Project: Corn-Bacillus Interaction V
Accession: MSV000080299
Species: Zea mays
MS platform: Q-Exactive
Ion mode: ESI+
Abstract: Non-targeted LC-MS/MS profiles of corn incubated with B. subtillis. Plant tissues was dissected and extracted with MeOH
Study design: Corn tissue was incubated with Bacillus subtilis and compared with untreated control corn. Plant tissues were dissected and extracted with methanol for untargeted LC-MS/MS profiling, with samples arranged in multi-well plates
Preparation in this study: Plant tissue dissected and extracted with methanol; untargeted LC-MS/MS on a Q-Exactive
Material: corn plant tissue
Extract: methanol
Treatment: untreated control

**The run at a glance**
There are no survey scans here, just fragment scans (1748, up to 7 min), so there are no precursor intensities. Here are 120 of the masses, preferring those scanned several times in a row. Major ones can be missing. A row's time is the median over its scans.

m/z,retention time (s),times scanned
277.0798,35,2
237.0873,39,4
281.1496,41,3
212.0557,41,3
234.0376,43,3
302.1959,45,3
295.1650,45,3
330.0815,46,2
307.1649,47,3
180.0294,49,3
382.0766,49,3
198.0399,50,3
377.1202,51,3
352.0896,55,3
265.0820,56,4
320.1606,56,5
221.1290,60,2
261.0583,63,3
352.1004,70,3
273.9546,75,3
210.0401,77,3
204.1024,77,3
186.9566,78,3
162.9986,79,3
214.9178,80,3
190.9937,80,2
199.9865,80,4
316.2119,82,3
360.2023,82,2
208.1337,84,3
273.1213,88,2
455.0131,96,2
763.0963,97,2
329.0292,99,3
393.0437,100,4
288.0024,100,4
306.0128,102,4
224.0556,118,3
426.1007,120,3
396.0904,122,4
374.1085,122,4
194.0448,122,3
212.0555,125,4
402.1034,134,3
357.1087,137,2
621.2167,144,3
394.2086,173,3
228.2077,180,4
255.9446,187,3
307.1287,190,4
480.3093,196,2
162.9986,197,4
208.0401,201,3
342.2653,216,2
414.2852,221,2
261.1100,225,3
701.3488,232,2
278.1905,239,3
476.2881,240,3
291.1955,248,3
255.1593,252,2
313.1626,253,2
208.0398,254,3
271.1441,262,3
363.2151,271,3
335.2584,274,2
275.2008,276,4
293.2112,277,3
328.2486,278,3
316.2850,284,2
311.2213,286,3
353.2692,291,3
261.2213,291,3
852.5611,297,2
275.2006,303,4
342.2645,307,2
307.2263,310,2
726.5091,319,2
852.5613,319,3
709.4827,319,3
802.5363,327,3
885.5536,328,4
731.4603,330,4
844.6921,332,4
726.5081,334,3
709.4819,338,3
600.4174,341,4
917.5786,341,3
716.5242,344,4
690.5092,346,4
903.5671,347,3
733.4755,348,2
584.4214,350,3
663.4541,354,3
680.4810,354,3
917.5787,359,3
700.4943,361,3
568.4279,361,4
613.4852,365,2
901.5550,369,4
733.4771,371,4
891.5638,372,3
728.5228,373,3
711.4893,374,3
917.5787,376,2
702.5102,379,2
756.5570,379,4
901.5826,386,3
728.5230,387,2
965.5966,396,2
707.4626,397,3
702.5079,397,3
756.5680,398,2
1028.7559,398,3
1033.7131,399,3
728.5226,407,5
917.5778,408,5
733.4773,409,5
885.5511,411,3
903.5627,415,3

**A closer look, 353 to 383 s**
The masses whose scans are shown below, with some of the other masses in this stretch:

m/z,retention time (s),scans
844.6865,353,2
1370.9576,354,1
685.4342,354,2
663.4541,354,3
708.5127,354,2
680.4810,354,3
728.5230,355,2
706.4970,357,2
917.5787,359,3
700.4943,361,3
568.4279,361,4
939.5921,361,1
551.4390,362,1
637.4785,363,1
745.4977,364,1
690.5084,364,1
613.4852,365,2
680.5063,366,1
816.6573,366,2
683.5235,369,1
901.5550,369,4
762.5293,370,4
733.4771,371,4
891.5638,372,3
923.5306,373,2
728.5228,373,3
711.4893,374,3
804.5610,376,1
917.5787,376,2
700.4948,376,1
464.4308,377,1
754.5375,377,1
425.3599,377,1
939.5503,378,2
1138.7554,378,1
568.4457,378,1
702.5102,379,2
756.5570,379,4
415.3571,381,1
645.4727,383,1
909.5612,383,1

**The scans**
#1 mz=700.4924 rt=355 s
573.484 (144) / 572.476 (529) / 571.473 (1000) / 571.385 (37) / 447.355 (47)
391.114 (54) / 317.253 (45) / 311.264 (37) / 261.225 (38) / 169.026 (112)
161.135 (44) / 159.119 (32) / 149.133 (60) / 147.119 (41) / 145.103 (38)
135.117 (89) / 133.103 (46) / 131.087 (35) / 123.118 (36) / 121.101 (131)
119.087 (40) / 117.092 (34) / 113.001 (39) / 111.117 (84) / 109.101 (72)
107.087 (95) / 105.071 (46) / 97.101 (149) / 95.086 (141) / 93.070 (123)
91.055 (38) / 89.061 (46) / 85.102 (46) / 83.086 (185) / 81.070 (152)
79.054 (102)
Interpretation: Likely formula C38H67O8P ([M+NH4]+, ion C38H71NO8P+).
Peak formulas, by exact mass: 571.473 = C37H63O4+; 169.026 = C4H10O5P+; 149.133 = C11H17+; 135.117 = C10H15+; 121.101 = C9H13+; 111.117 = C8H15+; 109.101 = C8H13+; 97.101 = C7H13+; 95.086 = C7H11+; 93.070 = C7H9+; 85.102 = C6H13+; 83.086 = C6H11+; 81.070 = C6H9+; 79.054 = C6H7+

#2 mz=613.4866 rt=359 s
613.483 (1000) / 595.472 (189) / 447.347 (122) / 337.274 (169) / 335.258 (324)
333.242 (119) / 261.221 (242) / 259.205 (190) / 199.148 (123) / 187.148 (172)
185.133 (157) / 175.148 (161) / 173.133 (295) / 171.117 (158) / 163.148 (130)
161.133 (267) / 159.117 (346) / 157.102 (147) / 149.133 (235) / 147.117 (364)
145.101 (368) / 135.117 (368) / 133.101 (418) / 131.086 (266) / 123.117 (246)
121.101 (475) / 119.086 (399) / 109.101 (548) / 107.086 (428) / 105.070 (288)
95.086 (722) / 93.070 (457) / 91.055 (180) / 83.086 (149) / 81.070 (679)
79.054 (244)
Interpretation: Likely formula C39H64O5 ([M+H]+, ion C39H65O5+).
Peak formulas, by exact mass: 613.483 = C39H65O5+ precursor; 595.472 = C39H63O4+ loss of H2O; 447.347 = C28H47O4+; 337.274 = C21H37O3+; 335.258 = C21H35O3+; 333.242 = C21H33O3+; 261.221 = C18H29O+; 259.205 = C18H27O+; 199.148 = C15H19+; 187.148 = C14H19+; 185.133 = C14H17+; 175.148 = C13H19+; 173.133 = C13H17+; 171.117 = C13H15+; 163.148 = C12H19+; 161.133 = C12H17+; 159.117 = C12H15+; 157.102 = C12H13+; 149.133 = C11H17+; 147.117 = C11H15+; 145.101 = C11H13+; 135.117 = C10H15+; 133.101 = C10H13+; 131.086 = C10H11+; 123.117 = C9H15+; 121.101 = C9H13+; 119.086 = C9H11+; 109.101 = C8H13+; 107.086 = C8H11+; 105.070 = C8H9+; 95.086 = C7H11+; 93.070 = C7H9+; 91.055 = C7H7+; 83.086 = C6H11+; 81.070 = C6H9+; 79.054 = C6H7+

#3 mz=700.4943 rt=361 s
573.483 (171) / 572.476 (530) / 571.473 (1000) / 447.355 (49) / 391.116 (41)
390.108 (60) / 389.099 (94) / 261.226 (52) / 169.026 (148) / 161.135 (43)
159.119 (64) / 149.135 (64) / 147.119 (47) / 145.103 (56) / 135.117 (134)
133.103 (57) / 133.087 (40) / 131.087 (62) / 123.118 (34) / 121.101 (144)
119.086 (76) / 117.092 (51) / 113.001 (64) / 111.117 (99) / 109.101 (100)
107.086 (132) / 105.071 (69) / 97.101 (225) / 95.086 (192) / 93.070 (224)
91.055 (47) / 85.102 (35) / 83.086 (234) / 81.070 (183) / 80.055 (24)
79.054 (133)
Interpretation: Likely formula C38H67O8P ([M+NH4]+, ion C38H71NO8P+).
Peak formulas, by exact mass: 571.473 = C37H63O4+; 169.026 = C4H10O5P+; 135.117 = C10H15+; 121.101 = C9H13+; 119.086 = C9H11+; 111.117 = C8H15+; 109.101 = C8H13+; 107.086 = C8H11+; 97.101 = C7H13+; 95.086 = C7H11+; 93.070 = C7H9+; 91.055 = C7H7+; 83.086 = C6H11+; 81.070 = C6H9+; 79.054 = C6H7+

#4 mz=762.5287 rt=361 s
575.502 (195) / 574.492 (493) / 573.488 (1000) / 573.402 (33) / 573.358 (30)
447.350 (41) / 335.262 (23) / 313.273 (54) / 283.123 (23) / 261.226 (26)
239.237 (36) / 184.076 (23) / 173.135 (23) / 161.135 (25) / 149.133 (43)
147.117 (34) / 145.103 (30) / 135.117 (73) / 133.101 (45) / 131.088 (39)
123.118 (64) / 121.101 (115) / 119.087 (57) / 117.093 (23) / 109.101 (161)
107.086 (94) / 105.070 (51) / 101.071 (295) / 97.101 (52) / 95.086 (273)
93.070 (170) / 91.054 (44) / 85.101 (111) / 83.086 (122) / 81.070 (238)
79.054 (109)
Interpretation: Lipid: PG 34:3 (C40H73O10P, [M+NH4]+).
Peak formulas, by exact mass: 575.502 = C37H67O4+; 573.488 = C37H65O4+; 313.273 = C19H37O3+; 149.133 = C11H17+; 135.117 = C10H15+; 133.101 = C10H13+; 121.101 = C9H13+; 109.101 = C8H13+; 107.086 = C8H11+; 105.070 = C8H9+; 97.101 = C7H13+; 95.086 = C7H11+; 93.070 = C7H9+; 91.054 = C7H7+; 85.101 = C6H13+; 83.086 = C6H11+; 81.070 = C6H9+; 79.054 = C6H7+

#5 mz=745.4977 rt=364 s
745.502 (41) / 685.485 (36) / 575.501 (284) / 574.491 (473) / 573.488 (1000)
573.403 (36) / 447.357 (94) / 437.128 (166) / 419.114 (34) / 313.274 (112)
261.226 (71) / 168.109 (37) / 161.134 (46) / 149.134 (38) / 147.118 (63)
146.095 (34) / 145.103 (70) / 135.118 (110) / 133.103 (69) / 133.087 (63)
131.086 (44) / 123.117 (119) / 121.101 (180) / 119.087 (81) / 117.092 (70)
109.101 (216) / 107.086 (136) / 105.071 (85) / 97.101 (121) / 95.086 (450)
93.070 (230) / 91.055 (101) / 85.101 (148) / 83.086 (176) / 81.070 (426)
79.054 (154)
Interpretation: Likely formula C40H73O10P ([M+H]+, ion C40H74O10P+). Class: Glycerophospholipids.
Peak formulas, by exact mass: 745.502 = C40H74O10P+ precursor; 575.501 = C37H67O4+; 573.488 = C37H65O4+; 313.274 = C19H37O3+; 131.086 = C10H11+; 123.117 = C9H15+; 121.101 = C9H13+; 117.092 = C6H13O2+; 109.101 = C8H13+; 107.086 = C8H11+; 105.071 = C8H9+; 97.101 = C7H13+; 95.086 = C7H11+; 93.070 = C7H9+; 91.055 = C7H7+; 85.101 = C6H13+; 83.086 = C6H11+; 81.070 = C6H9+; 79.054 = C6H7+

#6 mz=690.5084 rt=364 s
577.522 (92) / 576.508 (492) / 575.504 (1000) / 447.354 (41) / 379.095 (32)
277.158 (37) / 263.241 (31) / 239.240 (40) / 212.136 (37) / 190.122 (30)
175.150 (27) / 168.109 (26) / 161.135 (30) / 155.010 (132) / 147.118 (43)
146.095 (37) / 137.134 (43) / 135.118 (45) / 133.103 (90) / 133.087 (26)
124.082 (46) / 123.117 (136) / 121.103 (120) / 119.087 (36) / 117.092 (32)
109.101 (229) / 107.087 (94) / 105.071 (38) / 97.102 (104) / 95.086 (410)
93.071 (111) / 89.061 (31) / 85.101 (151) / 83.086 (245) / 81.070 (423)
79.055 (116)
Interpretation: The ion is C37H73NO8P+.
Peak formulas, by exact mass: 155.010 = C3H8O5P+; 123.117 = C9H15+; 109.101 = C8H13+; 95.086 = C7H11+; 93.071 = C7H9+; 85.101 = C6H13+; 83.086 = C6H11+; 81.070 = C6H9+; 79.055 = C6H7+

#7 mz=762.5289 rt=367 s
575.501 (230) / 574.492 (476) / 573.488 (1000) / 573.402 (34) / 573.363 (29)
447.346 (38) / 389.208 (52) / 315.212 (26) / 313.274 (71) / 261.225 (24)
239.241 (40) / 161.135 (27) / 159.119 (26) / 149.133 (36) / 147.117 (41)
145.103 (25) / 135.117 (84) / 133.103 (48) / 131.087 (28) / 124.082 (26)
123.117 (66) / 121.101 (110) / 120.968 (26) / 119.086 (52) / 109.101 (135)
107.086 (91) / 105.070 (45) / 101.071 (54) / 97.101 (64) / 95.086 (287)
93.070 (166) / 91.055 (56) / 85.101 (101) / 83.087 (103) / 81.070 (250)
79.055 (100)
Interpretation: Level 3: PG 34:3 | C40H73O10P | [M+NH4]+.
Peak formulas, by exact mass: 575.501 = C37H67O4+; 573.488 = C37H65O4+; 389.208 = C19H34O6P+; 313.274 = C19H37O3+; 147.117 = C11H15+; 135.117 = C10H15+; 123.117 = C9H15+; 121.101 = C9H13+; 119.086 = C9H11+; 109.101 = C8H13+; 107.086 = C8H11+; 105.070 = C8H9+; 97.101 = C7H13+; 95.086 = C7H11+; 93.070 = C7H9+; 91.055 = C7H7+; 85.101 = C6H13+; 83.087 = C6H11+; 81.070 = C6H9+; 79.055 = C6H7+

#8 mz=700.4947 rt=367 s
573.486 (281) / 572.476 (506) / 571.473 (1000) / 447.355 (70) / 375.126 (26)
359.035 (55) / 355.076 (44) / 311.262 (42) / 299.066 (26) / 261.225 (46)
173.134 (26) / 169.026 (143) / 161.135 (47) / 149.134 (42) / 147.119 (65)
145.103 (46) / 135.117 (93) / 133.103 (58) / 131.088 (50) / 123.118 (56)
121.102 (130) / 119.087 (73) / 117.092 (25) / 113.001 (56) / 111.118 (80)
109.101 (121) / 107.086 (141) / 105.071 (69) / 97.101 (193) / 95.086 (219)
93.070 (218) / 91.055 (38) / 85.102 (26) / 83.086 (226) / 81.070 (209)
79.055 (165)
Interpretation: Likely formula C38H67O8P ([M+NH4]+, ion C38H71NO8P+).
Peak formulas, by exact mass: 573.486 = C37H65O4+; 571.473 = C37H63O4+; 169.026 = C4H10O5P+; 135.117 = C10H15+; 121.102 = C9H13+; 109.101 = C8H13+; 107.086 = C8H11+; 97.101 = C7H13+; 95.086 = C7H11+; 93.070 = C7H9+; 83.086 = C6H11+; 81.070 = C6H9+; 79.055 = C6H7+

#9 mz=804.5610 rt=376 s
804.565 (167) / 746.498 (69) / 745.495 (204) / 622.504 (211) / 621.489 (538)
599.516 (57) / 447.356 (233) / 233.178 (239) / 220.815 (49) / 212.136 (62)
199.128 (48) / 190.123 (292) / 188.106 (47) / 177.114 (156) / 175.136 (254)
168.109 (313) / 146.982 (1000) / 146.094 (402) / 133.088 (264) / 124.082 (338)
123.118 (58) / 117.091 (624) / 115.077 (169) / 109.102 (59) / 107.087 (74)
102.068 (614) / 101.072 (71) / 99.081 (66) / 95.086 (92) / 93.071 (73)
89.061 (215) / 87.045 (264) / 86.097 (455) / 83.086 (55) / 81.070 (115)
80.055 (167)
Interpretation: Small ions: 101.072 C4H9N2O+, 99.081 C6H11O+, 95.086 C7H11+, 93.071 C7H9+, 87.045 C4H7O2+, 86.097 C5H12N+, 83.086 C6H11+, 81.070 C6H9+.

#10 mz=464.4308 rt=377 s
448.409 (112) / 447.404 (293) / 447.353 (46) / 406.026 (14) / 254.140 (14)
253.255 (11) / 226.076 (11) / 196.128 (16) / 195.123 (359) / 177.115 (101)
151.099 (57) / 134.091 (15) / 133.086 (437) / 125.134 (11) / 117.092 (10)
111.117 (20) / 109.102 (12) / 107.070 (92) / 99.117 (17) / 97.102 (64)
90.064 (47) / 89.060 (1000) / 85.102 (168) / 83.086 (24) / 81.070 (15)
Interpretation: Tentatively 2-[2-[2-(2-octadecoxyethoxy)ethoxy]ethoxy]ethanol, CCCCCCCCCCCCCCCCCCOCCOCCOCCOCCO or a related isomer (C26H54O5, [M+NH4]+). Class: Organooxygen compounds.
Peak formulas, by exact mass: 447.404 = C26H55O5+ loss of NH3; 195.123 = C8H19O5+; 107.070 = C4H11O3+; 97.102 = C7H13+; 85.102 = C6H13+

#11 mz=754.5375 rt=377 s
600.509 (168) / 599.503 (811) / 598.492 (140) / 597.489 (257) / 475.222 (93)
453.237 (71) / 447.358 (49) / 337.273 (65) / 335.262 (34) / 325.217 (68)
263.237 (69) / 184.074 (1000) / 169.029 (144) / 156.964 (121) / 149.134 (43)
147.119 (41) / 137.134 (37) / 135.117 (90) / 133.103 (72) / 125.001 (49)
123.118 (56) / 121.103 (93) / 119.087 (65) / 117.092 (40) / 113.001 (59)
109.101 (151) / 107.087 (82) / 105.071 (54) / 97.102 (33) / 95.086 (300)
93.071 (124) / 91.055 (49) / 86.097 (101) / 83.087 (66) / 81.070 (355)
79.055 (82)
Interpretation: Fragments are those of a phosphatidylcholine. Mass fits PC 34:4, C42H76NO8P, as [M+H]+. Only the total of carbons and double bonds is known.
Peak formulas, by exact mass: 599.503 = C39H67O4+; 447.358 = C25H52O4P+; 337.273 = C21H37O3+; 325.217 = C22H29O2+; 263.237 = C18H31O+; 184.074 = C5H15NO4P+; 135.117 = C10H15+; 109.101 = C8H13+; 95.086 = C7H11+; 86.097 = C5H12N+; 83.087 = C6H11+; 81.070 = C6H9+; 79.055 = C6H7+

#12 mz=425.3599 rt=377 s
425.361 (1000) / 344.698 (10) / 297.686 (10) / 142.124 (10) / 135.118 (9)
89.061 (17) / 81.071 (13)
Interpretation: The ion is C24H50NaO4+. This ion alone may not settle the call.

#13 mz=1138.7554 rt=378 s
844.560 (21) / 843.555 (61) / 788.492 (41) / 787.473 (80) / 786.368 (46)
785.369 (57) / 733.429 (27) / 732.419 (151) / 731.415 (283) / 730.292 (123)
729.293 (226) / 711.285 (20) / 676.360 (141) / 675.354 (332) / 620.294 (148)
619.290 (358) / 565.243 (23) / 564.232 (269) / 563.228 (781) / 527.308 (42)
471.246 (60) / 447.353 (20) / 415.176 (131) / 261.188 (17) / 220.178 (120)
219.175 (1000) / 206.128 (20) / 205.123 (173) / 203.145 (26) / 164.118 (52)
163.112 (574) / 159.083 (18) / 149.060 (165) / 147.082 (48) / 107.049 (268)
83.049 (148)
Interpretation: Tentative composition C69H104NO12+.
Structure candidates for C69H100O12 [M+NH4]+, most likely first: CC(C)(C)c1cc(CCC(=O)OC(OC(=O)CCc2cc(C(C)(C)C)c(O)c(C(C)(C)C)c2)(OC(=O)CCc2cc(C(C)(C)C)c(O)c(C(C)(C)C)c2)OC(=O)CCc2cc(C(C)(C)C)c(O)c(C(C)(C)C)c2)cc(C(C)(C)C)c1O, p=0.11; CC(C)(C)c1cc(CCC(=O)OCC(COC(=O)CCc2cc(C(C)(C)C)c(O)c(C(C)(C)C)c2)(COC(=O)CCc2cc(C(C)(C)C)c(O)c(C(C)(C)C)c2)COC(=O)CCc2cc(C(C)(C)C)c(O)c(C(C)(C)C)c2)ccc1O, p=0.09; not listed, p=0.80
Peak formulas, by exact mass: 843.555 = C56H75O6+; 731.415 = C44H59O9+; 729.293 = C41H45O12+; 675.354 = C40H51O9+; 415.176 = C23H27O7+; 219.175 = C15H23O+; 205.123 = C13H17O2+; 163.112 = C11H15O+; 149.060 = C9H9O2+; 107.049 = C7H7O+; 83.049 = C5H7O+

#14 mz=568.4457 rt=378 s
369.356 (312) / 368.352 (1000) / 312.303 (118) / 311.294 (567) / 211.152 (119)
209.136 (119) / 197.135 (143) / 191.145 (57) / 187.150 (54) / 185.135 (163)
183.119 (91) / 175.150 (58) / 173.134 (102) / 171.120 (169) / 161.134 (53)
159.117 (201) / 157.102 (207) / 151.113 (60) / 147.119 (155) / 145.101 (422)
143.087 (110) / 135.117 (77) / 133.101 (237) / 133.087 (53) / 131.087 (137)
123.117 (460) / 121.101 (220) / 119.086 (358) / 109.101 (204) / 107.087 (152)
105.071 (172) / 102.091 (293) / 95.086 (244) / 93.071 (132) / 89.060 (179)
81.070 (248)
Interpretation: Small ions: 159.117 C12H15+, 157.102 C12H13+, 145.101 C11H13+, 135.117 C10H15+, 133.101 C10H13+, 133.087 C6H13O3+, 123.117 C9H15+, 121.101 C9H13+, 119.086 C9H11+, 109.101 C8H13+, 95.086 C7H11+, 89.060 C4H9O2+, 81.070 C6H9+.

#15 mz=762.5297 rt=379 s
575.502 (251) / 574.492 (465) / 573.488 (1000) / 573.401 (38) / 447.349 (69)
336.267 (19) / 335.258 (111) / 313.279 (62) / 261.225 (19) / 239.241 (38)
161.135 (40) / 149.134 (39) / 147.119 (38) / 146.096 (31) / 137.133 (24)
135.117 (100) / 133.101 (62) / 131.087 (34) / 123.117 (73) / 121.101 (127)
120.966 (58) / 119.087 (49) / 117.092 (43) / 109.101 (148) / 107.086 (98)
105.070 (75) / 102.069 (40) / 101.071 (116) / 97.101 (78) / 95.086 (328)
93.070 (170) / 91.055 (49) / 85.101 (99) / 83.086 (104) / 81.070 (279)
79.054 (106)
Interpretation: Lipid: PG 34:3 (C40H73O10P, [M+NH4]+).
Peak formulas, by exact mass: 575.502 = C37H67O4+; 573.488 = C37H65O4+; 447.349 = C28H47O4+; 335.258 = C21H35O3+; 135.117 = C10H15+; 133.101 = C10H13+; 123.117 = C9H15+; 121.101 = C9H13+; 109.101 = C8H13+; 107.086 = C8H11+; 105.070 = C8H9+; 97.101 = C7H13+; 95.086 = C7H11+; 93.070 = C7H9+; 91.055 = C7H7+; 85.101 = C6H13+; 83.086 = C6H11+; 81.070 = C6H9+; 79.054 = C6H7+

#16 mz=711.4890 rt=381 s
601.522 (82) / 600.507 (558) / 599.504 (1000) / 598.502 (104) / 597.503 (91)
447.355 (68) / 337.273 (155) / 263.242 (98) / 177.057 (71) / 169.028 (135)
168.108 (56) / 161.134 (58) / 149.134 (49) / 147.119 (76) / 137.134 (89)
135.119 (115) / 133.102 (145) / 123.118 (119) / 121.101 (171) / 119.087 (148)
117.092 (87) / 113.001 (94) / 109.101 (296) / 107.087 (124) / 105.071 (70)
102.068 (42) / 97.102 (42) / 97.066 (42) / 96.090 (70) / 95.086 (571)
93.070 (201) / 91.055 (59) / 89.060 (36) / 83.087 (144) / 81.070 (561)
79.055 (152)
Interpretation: Likely formula C38H71O8P ([M+Na]+, ion C38H71NaO8P+). The selected precursor is its M+2 isotope peak.

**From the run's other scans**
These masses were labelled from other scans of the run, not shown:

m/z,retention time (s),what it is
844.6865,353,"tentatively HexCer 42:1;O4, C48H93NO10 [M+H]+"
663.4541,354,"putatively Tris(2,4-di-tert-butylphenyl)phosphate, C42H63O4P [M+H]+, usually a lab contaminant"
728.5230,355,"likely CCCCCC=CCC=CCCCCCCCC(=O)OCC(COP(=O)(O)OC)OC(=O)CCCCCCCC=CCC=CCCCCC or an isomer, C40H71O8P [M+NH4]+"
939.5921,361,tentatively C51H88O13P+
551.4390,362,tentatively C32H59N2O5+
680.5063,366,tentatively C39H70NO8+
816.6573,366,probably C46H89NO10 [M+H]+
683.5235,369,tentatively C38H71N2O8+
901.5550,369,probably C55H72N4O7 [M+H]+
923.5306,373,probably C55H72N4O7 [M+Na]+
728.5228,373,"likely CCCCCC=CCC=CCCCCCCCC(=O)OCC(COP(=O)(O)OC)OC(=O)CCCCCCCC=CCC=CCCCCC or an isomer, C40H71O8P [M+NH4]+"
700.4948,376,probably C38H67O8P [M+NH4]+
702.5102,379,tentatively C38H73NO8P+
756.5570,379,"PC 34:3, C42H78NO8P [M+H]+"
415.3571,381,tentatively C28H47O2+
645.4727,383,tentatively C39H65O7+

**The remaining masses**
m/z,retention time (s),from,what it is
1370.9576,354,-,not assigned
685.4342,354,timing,"probably [M+Na]+ of the molecule that gives 663.4541 (putatively Tris(2,4-di-tert-butylphenyl)phosphate), usually a lab contaminant"
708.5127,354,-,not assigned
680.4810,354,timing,"probably [M+NH4]+ of the molecule that gives 663.4541 (putatively Tris(2,4-di-tert-butylphenyl)phosphate), usually a lab contaminant"
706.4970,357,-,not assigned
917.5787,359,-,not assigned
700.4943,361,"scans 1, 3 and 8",probably C38H67O8P [M+NH4]+
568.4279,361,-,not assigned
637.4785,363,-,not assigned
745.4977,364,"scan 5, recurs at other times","probably C40H73O10P [M+H]+ (perhaps background, or a peak's tail)"
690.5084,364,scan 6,C37H73NO8P+
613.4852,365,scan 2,probably C39H64O5 [M+H]+
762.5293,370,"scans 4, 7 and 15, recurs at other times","PG 34:3 or its isomer BMP, C40H73O10P [M+NH4]+ (perhaps background, or a peak's tail)"
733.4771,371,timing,probably [M+Na]+ of the molecule that gives 728.5228 (C40H71O8P)
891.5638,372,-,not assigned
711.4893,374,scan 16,perhaps an isotope peak of C38H71NaO8P+
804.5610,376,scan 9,not assigned
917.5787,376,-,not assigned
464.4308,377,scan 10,"tentatively 2-[2-[2-(2-octadecoxyethoxy)ethoxy]ethoxy]ethanol or an isomer, C26H54O5 [M+NH4]+, usually a lab contaminant"
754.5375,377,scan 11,"PC 34:4, C42H76NO8P [M+H]+"
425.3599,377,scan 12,probably C24H50NaO4+
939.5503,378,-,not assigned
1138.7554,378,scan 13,tentatively C69H104NO12+
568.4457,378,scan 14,not assigned
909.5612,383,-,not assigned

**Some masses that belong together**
- At 354 s, 3 masses probably come from one molecule, putatively Tris(2,4-di-tert-butylphenyl)phosphate (C42H63O4P), usually a lab contaminant: 663.4541 [M+H]+, 685.4342 [M+Na]+ and 680.4810 [M+NH4]+.
- At 373 s, 2 masses probably come from one molecule, likely CCCCCC=CCC=CCCCCCCCC(=O)OCC(COP(=O)(O)OC)OC(=O)CCCCCCCC=CCC=CCCCCC or an isomer (C40H71O8P): 728.5228 [M+NH4]+ and 733.4771 [M+Na]+.